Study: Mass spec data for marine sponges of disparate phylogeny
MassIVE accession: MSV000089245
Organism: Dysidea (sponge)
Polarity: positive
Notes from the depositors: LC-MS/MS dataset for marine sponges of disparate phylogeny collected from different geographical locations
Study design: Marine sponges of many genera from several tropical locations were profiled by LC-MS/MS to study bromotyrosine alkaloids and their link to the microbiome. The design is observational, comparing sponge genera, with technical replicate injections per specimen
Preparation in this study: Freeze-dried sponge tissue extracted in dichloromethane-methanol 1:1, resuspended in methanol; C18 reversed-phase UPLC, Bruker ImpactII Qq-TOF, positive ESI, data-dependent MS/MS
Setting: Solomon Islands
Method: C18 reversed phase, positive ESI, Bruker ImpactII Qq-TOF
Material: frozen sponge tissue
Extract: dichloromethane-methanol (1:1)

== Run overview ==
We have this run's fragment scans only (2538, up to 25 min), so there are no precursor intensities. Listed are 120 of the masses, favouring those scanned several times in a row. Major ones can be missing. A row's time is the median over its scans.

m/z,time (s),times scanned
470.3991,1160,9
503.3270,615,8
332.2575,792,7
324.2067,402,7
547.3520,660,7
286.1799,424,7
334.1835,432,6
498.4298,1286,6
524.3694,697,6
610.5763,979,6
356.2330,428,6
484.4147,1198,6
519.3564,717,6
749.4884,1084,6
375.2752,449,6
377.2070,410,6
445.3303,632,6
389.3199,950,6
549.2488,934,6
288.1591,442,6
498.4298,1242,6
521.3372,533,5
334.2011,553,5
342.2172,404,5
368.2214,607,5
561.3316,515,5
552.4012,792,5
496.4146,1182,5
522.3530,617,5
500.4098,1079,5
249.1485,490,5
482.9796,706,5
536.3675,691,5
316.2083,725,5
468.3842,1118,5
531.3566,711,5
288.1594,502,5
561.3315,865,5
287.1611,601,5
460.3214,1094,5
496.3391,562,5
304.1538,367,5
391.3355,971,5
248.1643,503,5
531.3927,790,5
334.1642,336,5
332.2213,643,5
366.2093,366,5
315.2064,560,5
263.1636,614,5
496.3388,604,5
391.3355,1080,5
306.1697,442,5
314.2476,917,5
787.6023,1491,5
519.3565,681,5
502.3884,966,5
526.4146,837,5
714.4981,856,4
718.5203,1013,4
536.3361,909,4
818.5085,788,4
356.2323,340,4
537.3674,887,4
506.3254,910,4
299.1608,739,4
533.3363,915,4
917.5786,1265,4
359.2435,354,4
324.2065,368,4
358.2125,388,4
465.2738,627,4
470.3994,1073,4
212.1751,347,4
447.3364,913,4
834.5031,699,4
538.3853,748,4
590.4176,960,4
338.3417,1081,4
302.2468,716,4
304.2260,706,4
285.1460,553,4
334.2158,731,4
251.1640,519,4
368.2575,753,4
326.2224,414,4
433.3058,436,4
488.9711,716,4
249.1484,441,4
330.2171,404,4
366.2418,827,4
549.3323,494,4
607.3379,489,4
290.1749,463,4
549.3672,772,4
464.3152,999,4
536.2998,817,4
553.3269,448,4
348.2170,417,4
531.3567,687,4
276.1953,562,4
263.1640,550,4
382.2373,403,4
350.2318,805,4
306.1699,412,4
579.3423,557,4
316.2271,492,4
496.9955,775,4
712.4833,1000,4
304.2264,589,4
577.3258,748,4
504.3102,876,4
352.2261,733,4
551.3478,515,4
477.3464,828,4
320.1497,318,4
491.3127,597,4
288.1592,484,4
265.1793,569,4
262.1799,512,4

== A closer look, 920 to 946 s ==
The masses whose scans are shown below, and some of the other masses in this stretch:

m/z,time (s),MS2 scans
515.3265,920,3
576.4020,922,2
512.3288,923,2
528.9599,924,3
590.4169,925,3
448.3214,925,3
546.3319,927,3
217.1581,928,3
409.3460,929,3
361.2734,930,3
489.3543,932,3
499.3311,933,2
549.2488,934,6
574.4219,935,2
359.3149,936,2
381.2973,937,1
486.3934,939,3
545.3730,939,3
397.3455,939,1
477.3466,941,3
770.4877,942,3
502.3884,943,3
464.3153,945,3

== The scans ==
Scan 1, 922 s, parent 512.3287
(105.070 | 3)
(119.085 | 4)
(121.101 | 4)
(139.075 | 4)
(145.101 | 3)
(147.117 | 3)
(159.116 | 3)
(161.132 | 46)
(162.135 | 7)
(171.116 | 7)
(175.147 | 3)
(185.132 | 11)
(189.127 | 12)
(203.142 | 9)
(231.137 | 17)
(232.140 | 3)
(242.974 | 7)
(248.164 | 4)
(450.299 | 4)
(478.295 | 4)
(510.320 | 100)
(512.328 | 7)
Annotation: By mass alone: 171.116 C13H15+, 161.132 C12H17+.

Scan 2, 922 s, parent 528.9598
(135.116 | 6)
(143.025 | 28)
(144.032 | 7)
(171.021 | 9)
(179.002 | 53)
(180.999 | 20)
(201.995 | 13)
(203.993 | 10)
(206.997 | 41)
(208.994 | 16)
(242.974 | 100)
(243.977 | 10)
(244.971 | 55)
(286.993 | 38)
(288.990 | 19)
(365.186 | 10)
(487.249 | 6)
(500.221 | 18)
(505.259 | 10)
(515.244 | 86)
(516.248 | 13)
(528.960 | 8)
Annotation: Not annotated.

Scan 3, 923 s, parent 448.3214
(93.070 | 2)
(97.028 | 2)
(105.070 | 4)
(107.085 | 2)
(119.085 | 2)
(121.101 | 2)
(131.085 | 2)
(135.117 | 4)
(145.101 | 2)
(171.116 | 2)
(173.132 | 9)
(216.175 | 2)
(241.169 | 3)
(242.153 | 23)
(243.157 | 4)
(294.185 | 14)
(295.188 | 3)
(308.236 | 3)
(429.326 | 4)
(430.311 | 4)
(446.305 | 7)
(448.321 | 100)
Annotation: Tentative formulas, best first: C30H42NO2+ 0.81. Under C30H42NO2+: fragment formulas: 430.311 C30H40NO+, 308.236 C22H30N+, 294.185 C20H24NO+, 242.153 C16H20NO+, 216.175 C15H22N+, 173.132 C13H17+, 171.116 C13H15+, 145.101 C11H13+, 131.085 C10H11+, 119.085 C9H11+, 107.085 C8H11+, 105.070 C8H9+, 97.028 C5H5O2+, 93.070 C7H9+. Neutral losses: H2O to 430.311.

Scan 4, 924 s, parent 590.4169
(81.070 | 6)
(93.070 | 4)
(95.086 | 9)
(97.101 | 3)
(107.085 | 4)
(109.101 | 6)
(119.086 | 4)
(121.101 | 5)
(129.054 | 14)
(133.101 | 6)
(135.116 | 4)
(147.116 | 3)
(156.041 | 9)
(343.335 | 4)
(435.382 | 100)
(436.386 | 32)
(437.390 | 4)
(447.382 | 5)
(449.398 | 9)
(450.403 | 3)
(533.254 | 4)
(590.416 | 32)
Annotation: Ion formula C31H61NO7P+; adduct and structure open.
Peak formulas, by exact mass:
- 81.070: C6H9+
- 95.086: C7H11+
- 107.085: C8H11+
- 109.101: C8H13+
- 119.086: C9H11+
- 129.054: C6H9O3+
- 133.101: C10H13+
- 156.041: C3H11NO4P+
- 343.335: C25H43+
- 435.382: C28H51O3+
- 447.382: C29H51O3+
- 449.398: C29H53O3+
- 590.416: precursor

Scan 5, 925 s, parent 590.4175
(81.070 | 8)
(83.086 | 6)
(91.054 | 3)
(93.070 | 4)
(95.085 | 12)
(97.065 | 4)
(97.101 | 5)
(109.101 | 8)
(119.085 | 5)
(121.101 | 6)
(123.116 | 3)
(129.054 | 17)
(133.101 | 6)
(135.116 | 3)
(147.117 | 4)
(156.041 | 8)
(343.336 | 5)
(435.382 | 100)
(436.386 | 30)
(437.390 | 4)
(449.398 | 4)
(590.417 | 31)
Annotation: Ion formula C31H61NO7P+; adduct and structure open.
Peak formulas, by exact mass:
- 81.070: C6H9+
- 83.086: C6H11+
- 95.085: C7H11+
- 97.101: C7H13+
- 109.101: C8H13+
- 119.085: C9H11+
- 129.054: C6H9O3+
- 133.101: C10H13+
- 156.041: C3H11NO4P+
- 343.336: C25H43+
- 435.382: C28H51O3+
- 590.417: precursor

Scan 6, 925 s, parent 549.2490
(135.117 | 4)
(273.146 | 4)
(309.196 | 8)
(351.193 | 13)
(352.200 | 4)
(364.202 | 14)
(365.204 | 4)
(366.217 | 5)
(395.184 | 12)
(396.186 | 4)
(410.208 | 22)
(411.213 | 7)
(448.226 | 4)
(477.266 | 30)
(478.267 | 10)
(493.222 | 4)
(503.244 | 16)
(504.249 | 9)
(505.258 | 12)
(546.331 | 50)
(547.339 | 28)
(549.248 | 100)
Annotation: Tentative composition C33H33N4O4+.
Peak formulas, by exact mass:
- 309.196: C20H25N2O+
- 352.200: C21H26N3O2+
- 364.202: C22H26N3O2+
- 410.208: C23H28N3O4+
- 448.226: C31H30NO2+
- 477.266: C31H33N4O+ loss of C2O3
- 493.222: C30H29N4O3+ loss of C3H4O
- 503.244: C32H31N4O2+ loss of CH2O2
- 504.249: C32H32N4O2+•
- 505.258: C32H33N4O2+ loss of CO2
- 549.248: precursor

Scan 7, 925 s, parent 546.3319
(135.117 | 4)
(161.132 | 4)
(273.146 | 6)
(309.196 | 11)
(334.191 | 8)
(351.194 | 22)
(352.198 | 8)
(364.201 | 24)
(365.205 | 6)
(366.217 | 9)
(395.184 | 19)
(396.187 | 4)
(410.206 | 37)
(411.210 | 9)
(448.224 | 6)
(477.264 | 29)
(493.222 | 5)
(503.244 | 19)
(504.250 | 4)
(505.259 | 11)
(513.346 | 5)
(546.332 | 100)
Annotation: By mass alone: 161.132 C12H17+.

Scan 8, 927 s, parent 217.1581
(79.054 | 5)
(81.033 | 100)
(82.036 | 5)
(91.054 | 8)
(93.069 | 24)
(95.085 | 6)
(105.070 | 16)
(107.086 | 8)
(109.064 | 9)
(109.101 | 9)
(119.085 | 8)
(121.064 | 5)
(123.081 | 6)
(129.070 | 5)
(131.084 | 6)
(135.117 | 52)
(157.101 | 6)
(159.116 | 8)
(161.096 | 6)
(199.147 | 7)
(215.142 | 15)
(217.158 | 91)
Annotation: Ion formula C15H21O+; adduct and structure open.
Peak formulas, by exact mass:
- 79.054: C6H7+
- 81.033: C5H5O+
- 91.054: C7H7+
- 93.069: C7H9+
- 95.085: C7H11+
- 105.070: C8H9+
- 107.086: C8H11+
- 109.064: C7H9O+
- 109.101: C8H13+
- 119.085: C9H11+ loss of C6H10O
- 121.064: C8H9O+ loss of C7H12
- 123.081: C8H11O+ loss of C7H10
- 129.070: C10H9+ loss of C5H12O
- 131.084: C10H11+ loss of C5H10O
- 157.101: C12H13+ loss of C3H8O
- 159.116: C12H15+ loss of C3H6O
- 161.096: C11H13O+ loss of C4H8
- 199.147: C15H19+ loss of H2O
- 217.158: precursor

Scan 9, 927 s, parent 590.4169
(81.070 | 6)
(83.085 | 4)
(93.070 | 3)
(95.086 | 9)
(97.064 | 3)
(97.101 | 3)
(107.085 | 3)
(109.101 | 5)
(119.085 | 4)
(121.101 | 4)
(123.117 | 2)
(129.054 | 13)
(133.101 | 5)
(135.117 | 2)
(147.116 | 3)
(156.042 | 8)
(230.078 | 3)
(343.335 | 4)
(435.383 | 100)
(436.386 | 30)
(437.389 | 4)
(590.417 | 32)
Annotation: Ion formula C31H61NO7P+; adduct and structure open. Likely class: Glycerophospholipids.
Peak formulas, by exact mass:
- 81.070: C6H9+
- 83.085: C6H11+
- 95.086: C7H11+
- 109.101: C8H13+
- 129.054: C6H9O3+
- 133.101: C10H13+
- 156.042: C3H11NO4P+
- 343.335: C25H43+
- 435.383: C28H51O3+
- 590.417: precursor

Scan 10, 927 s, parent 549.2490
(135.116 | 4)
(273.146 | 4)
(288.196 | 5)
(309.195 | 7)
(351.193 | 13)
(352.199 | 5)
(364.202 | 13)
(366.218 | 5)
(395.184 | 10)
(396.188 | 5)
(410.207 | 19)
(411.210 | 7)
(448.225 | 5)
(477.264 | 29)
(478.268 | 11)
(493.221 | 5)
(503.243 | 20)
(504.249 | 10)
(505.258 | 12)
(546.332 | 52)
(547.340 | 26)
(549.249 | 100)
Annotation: Tentative composition C33H33N4O4+.
Peak formulas, by exact mass:
- 309.195: C20H25N2O+
- 364.202: C22H26N3O2+
- 410.207: C23H28N3O4+
- 448.225: C31H30NO2+
- 477.264: C31H33N4O+ loss of C2O3
- 493.221: C30H29N4O3+ loss of C3H4O
- 503.243: C32H31N4O2+ loss of CH2O2
- 505.258: C32H33N4O2+ loss of CO2
- 549.249: precursor

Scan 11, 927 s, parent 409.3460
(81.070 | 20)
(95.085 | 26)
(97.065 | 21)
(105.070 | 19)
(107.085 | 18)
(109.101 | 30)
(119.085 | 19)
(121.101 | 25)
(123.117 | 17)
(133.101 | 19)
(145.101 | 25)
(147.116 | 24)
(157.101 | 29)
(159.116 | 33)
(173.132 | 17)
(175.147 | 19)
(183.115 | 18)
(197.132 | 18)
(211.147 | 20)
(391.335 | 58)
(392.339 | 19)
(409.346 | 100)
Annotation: Tentative composition C29H45O+.
Peak formulas, by exact mass:
- 81.070: C6H9+
- 95.085: C7H11+
- 97.065: C6H9O+
- 105.070: C8H9+
- 107.085: C8H11+
- 109.101: C8H13+
- 119.085: C9H11+
- 123.117: C9H15+
- 133.101: C10H13+
- 145.101: C11H13+
- 147.116: C11H15+
- 157.101: C12H13+
- 159.116: C12H15+
- 173.132: C13H17+
- 175.147: C13H19+
- 197.132: C15H17+
- 391.335: C29H43+ loss of H2O
- 409.346: precursor

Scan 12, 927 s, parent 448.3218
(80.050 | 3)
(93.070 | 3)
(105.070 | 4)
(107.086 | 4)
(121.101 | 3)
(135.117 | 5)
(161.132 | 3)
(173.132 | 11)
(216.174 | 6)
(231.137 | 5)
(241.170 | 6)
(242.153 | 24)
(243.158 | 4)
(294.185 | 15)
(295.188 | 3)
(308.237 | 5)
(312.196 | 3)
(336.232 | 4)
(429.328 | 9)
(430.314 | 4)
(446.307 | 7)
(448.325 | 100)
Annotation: Tentative formulas, best first: C30H42NO2+ 0.48. By mass alone: 173.132 C13H17+, 161.132 C12H17+, 107.086 C8H11+, 105.070 C8H9+, 93.070 C7H9+, 80.050 C5H6N+.

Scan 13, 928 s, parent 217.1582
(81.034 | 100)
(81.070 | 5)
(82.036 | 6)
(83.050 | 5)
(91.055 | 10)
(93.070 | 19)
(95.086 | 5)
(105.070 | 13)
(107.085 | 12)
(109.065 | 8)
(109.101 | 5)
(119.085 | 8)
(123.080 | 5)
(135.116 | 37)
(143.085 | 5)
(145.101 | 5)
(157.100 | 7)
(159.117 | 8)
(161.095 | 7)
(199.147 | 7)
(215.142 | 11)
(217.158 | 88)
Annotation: Ion formula C15H21O+; adduct and structure open.
Peak formulas, by exact mass:
- 81.034: C5H5O+
- 81.070: C6H9+
- 83.050: C5H7O+
- 91.055: C7H7+
- 93.070: C7H9+
- 95.086: C7H11+
- 105.070: C8H9+
- 107.085: C8H11+
- 109.065: C7H9O+
- 109.101: C8H13+
- 119.085: C9H11+ loss of C6H10O
- 123.080: C8H11O+ loss of C7H10
- 143.085: C11H11+ loss of C4H10O
- 145.101: C11H13+ loss of C4H8O
- 157.100: C12H13+ loss of C3H8O
- 159.117: C12H15+ loss of C3H6O
- 161.095: C11H13O+ loss of C4H8
- 199.147: C15H19+ loss of H2O
- 217.158: precursor

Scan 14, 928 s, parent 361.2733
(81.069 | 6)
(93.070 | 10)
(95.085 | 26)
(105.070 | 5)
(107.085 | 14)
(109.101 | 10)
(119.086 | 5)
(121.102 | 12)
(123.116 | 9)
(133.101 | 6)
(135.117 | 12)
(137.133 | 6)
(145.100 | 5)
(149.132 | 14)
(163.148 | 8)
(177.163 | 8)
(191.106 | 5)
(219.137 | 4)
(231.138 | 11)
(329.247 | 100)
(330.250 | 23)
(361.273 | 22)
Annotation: Tentative composition C23H37O3+.
Chance of each structure for C23H36O3 [M+H]+:
- 28% CCC(C=CC(C)C1CCC2C3=CC(=O)OC3(OC)CCC21C)C(C)C
- 72% none of these
Peak formulas, by exact mass:
- 81.069: C6H9+
- 93.070: C7H9+
- 95.085: C7H11+
- 105.070: C8H9+
- 107.085: C8H11+
- 109.101: C8H13+
- 119.086: C9H11+
- 123.116: C9H15+
- 133.101: C10H13+
- 137.133: C10H17+
- 145.100: C11H13+
- 149.132: C11H17+
- 163.148: C12H19+
- 177.163: C13H21+
- 191.106: C12H15O2+
- 219.137: C14H19O2+
- 231.138: C15H19O2+
- 329.247: C22H33O2+ loss of CH4O
- 361.273: precursor

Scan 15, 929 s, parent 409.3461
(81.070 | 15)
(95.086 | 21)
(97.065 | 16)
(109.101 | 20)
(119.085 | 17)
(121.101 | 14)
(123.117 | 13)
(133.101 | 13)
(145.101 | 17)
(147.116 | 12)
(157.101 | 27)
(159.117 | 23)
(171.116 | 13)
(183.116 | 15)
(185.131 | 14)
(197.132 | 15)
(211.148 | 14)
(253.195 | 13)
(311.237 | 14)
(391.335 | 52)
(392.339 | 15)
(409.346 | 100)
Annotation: Tentative composition C29H45O+.
Peak formulas, by exact mass:
- 81.070: C6H9+
- 95.086: C7H11+
- 97.065: C6H9O+
- 109.101: C8H13+
- 119.085: C9H11+
- 123.117: C9H15+
- 133.101: C10H13+
- 145.101: C11H13+
- 147.116: C11H15+
- 157.101: C12H13+
- 159.117: C12H15+
- 171.116: C13H15+
- 183.116: C14H15+
- 185.131: C14H17+
- 197.132: C15H17+
- 211.148: C16H19+
- 253.195: C19H25+
- 311.237: C22H31O+ loss of C7H14
- 391.335: C29H43+ loss of H2O
- 409.346: precursor

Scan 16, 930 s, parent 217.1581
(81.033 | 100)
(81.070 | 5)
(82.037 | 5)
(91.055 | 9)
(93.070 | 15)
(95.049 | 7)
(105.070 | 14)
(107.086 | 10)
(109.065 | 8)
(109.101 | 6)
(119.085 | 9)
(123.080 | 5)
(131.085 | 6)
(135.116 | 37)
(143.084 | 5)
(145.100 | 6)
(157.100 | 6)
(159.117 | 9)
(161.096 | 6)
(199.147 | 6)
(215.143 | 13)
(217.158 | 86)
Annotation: Ion formula C15H21O+; adduct and structure open.
Peak formulas, by exact mass:
- 81.033: C5H5O+
- 81.070: C6H9+
- 91.055: C7H7+
- 93.070: C7H9+
- 95.049: C6H7O+
- 105.070: C8H9+
- 107.086: C8H11+
- 109.065: C7H9O+
- 109.101: C8H13+
- 119.085: C9H11+ loss of C6H10O
- 123.080: C8H11O+ loss of C7H10
- 131.085: C10H11+ loss of C5H10O
- 143.084: C11H11+ loss of C4H10O
- 145.100: C11H13+ loss of C4H8O
- 157.100: C12H13+ loss of C3H8O
- 159.117: C12H15+ loss of C3H6O
- 161.096: C11H13O+ loss of C4H8
- 199.147: C15H19+ loss of H2O
- 217.158: precursor

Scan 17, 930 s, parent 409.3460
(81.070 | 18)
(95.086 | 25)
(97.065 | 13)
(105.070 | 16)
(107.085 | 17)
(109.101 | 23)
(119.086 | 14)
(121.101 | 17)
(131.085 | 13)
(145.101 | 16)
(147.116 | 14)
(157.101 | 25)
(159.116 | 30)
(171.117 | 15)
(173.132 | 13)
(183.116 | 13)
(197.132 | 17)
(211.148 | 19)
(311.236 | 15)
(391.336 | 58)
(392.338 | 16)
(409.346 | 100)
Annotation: Tentative composition C29H45O+. Likely class: Steroids and steroid derivatives.
Peak formulas, by exact mass:
- 81.070: C6H9+
- 95.086: C7H11+
- 97.065: C6H9O+
- 105.070: C8H9+
- 107.085: C8H11+
- 109.101: C8H13+
- 119.086: C9H11+
- 131.085: C10H11+
- 145.101: C11H13+
- 147.116: C11H15+
- 157.101: C12H13+
- 159.116: C12H15+
- 171.117: C13H15+
- 173.132: C13H17+
- 183.116: C14H15+
- 197.132: C15H17+
- 211.148: C16H19+
- 311.236: C22H31O+ loss of C7H14
- 391.336: C29H43+ loss of H2O
- 409.346: precursor

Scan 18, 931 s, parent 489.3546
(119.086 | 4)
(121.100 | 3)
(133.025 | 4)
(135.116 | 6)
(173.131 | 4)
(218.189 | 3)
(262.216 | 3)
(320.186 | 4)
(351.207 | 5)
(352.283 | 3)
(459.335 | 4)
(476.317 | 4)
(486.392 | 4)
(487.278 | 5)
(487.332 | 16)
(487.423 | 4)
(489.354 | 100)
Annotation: By mass alone: 173.131 C13H17+, 119.086 C9H11+.

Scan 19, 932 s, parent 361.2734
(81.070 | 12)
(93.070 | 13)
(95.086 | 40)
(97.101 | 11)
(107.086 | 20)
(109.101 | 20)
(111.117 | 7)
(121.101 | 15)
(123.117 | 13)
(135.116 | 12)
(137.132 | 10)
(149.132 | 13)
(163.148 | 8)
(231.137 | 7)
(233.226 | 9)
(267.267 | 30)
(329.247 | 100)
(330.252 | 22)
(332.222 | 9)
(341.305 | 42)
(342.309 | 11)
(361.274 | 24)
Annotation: Tentative composition C23H37O3+.
Chance of each structure for C23H36O3 [M+H]+:
- 28% CCC(C=CC(C)C1CCC2C3=CC(=O)OC3(OC)CCC21C)C(C)C
- 72% none of these
Peak formulas, by exact mass:
- 81.070: C6H9+
- 93.070: C7H9+
- 95.086: C7H11+
- 97.101: C7H13+
- 107.086: C8H11+
- 109.101: C8H13+
- 111.117: C8H15+
- 123.117: C9H15+
- 137.132: C10H17+
- 149.132: C11H17+
- 163.148: C12H19+
- 231.137: C15H19O2+
- 233.226: C17H29+
- 329.247: C22H33O2+ loss of CH4O
- 361.274: precursor

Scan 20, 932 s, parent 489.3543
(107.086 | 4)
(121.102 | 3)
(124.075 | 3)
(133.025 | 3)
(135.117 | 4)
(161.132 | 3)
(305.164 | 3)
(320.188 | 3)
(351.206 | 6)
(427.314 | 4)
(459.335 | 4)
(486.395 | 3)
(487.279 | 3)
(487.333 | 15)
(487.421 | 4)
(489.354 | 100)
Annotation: By mass alone: 161.132 C12H17+, 107.086 C8H11+.

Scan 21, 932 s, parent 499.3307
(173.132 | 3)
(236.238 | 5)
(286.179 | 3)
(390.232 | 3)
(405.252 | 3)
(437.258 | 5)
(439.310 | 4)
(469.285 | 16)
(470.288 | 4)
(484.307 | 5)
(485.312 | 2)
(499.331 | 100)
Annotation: Tentative formulas, best first: C33H43N2O2+ 0.60. The first would be C33H42N2O2 as [M+H]+. Under C33H43N2O2+: fragments: 469.285 C31H37N2O2+, 439.310 C31H39N2+, 437.258 C30H33N2O+, 405.252 C26H33N2O2+, 286.179 C18H24NO2+, 236.238 C16H30N+, 173.132 C13H17+. Neutral losses: C2H4O2 to 439.310.

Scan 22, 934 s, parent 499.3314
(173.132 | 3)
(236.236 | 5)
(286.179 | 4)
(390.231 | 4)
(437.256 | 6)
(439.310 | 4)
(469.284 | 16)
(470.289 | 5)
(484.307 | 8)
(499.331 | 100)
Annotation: Tentative formulas, best first: C33H43N2O2+ 0.62. The first would be C33H42N2O2 as [M+H]+. Under C33H43N2O2+: assigned product ions: 469.284 C31H37N2O2+, 439.310 C31H39N2+, 437.256 C30H33N2O+, 286.179 C18H24NO2+, 236.236 C16H30N+, 173.132 C13H17+. Neutral losses: C2H4O2 to 439.310.

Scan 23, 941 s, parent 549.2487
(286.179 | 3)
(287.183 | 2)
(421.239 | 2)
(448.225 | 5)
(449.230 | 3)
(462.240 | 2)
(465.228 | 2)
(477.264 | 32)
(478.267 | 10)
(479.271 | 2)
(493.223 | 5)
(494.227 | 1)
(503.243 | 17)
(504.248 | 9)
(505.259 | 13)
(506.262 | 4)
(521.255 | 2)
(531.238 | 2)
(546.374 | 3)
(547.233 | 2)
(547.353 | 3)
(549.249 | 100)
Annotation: C33H33N4O4+; most likely C33H32N4O4 as [M+H]+. No structure assigned. Likely class: Tetrapyrroles and derivatives.
Chance of each structure for C33H32N4O4 [M+H]+:
- 10% C=Cc1c(C)c2cc3nc4c5c6nc(cc7[nH]c(cc1[nH]2)c(C)c7CC)C(C)=C6C(=O)OC5(O)C(=O)CCC4C3C
- 9% C=CC1=C(C)c2cc3[nH]c(c4c5[nH]c(cc6nc(cc1n2)C(C)=C6CC)c(C)c5C(=O)OC4=O)C(CCC=O)C3C (in silico)
- 81% none of these
Peak formulas, by exact mass:
- 286.179: C18H24NO2+
- 448.225: C31H30NO2+
- 465.228: C29H29N4O2+ loss of C4H4O2
- 477.264: C31H33N4O+ loss of C2O3
- 493.223: C30H29N4O3+ loss of C3H4O
- 503.243: C32H31N4O2+ loss of CH2O2
- 505.259: C32H33N4O2+ loss of CO2
- 521.255: C32H33N4O3+ loss of CO
- 531.238: C33H31N4O3+ loss of H2O
- 549.249: precursor

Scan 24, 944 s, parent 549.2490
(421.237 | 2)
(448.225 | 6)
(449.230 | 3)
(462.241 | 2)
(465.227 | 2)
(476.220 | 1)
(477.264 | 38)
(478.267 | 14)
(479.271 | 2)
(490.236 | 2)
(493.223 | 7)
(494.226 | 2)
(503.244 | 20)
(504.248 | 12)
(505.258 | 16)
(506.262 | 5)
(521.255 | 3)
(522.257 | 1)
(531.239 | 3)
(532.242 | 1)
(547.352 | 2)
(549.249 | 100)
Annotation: Tentatively C=Cc1c(C)c2cc3nc4c5c6nc(cc7[nH]c(cc1[nH]2)c(C)c7CC)C(C)=C6C(=O)OC5(O)C(=O)CCC4C3C or a related isomer (C33H32N4O4, [M+H]+). Likely class: Tetrapyrroles and derivatives.
Chance of each structure for C33H32N4O4 [M+H]+:
- 35% C=Cc1c(C)c2cc3nc4c5c6nc(cc7[nH]c(cc1[nH]2)c(C)c7CC)C(C)=C6C(=O)OC5(O)C(=O)CCC4C3C
- 4% C=CC1=C(C)c2cc3[nH]c(c4c5[nH]c(cc6nc(cc1n2)C(C)=C6CC)c(C)c5C(=O)OC4=O)C(CCC=O)C3C (in silico)
- 61% none of these
Peak formulas, by exact mass:
- 448.225: C31H30NO2+
- 462.241: C32H32NO2+ loss of CHN3O2
- 465.227: C29H29N4O2+ loss of C4H4O2
- 477.264: C31H33N4O+ loss of C2O3
- 493.223: C30H29N4O3+ loss of C3H4O
- 503.244: C32H31N4O2+ loss of CH2O2
- 505.258: C32H33N4O2+ loss of CO2
- 521.255: C32H33N4O3+ loss of CO
- 531.239: C33H31N4O3+ loss of H2O
- 549.249: precursor

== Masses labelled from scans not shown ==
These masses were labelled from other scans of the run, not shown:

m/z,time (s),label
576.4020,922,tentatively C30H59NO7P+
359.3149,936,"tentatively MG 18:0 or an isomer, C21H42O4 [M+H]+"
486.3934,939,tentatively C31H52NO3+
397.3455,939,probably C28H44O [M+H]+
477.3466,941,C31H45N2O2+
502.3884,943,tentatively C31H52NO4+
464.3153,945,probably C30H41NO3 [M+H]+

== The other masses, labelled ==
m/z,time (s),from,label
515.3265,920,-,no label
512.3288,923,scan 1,no label
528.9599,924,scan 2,no label
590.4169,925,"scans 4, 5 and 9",C31H61NO7P+
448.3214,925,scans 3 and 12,no label
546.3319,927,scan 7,no label
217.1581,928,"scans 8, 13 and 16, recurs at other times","C15H21O+ (perhaps background, or a peak's tail)"
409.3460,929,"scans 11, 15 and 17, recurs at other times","tentatively C29H45O+ (perhaps background, or a peak's tail)"
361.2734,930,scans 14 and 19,tentatively C23H37O3+
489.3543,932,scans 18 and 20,no label
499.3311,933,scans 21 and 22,no label
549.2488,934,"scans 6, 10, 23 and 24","tentatively C=Cc1c(C)c2cc3nc4c5c6nc(cc7[nH]c(cc1[nH]2)c(C)c7CC)C(C)=C6C(=O)OC5(O)C(=O)CCC4C3C or an isomer, C33H32N4O4 [M+H]+"
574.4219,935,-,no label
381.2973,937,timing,probably [M+Na]+ of the molecule that gives 359.3149 (tentatively MG 18:0 or an isomer)
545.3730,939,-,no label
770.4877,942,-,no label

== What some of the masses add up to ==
- At 936 s, 2 masses probably come from one molecule, tentatively MG 18:0 or an isomer (C21H42O4): 359.3149 [M+H]+ and 381.2973 [M+Na]+.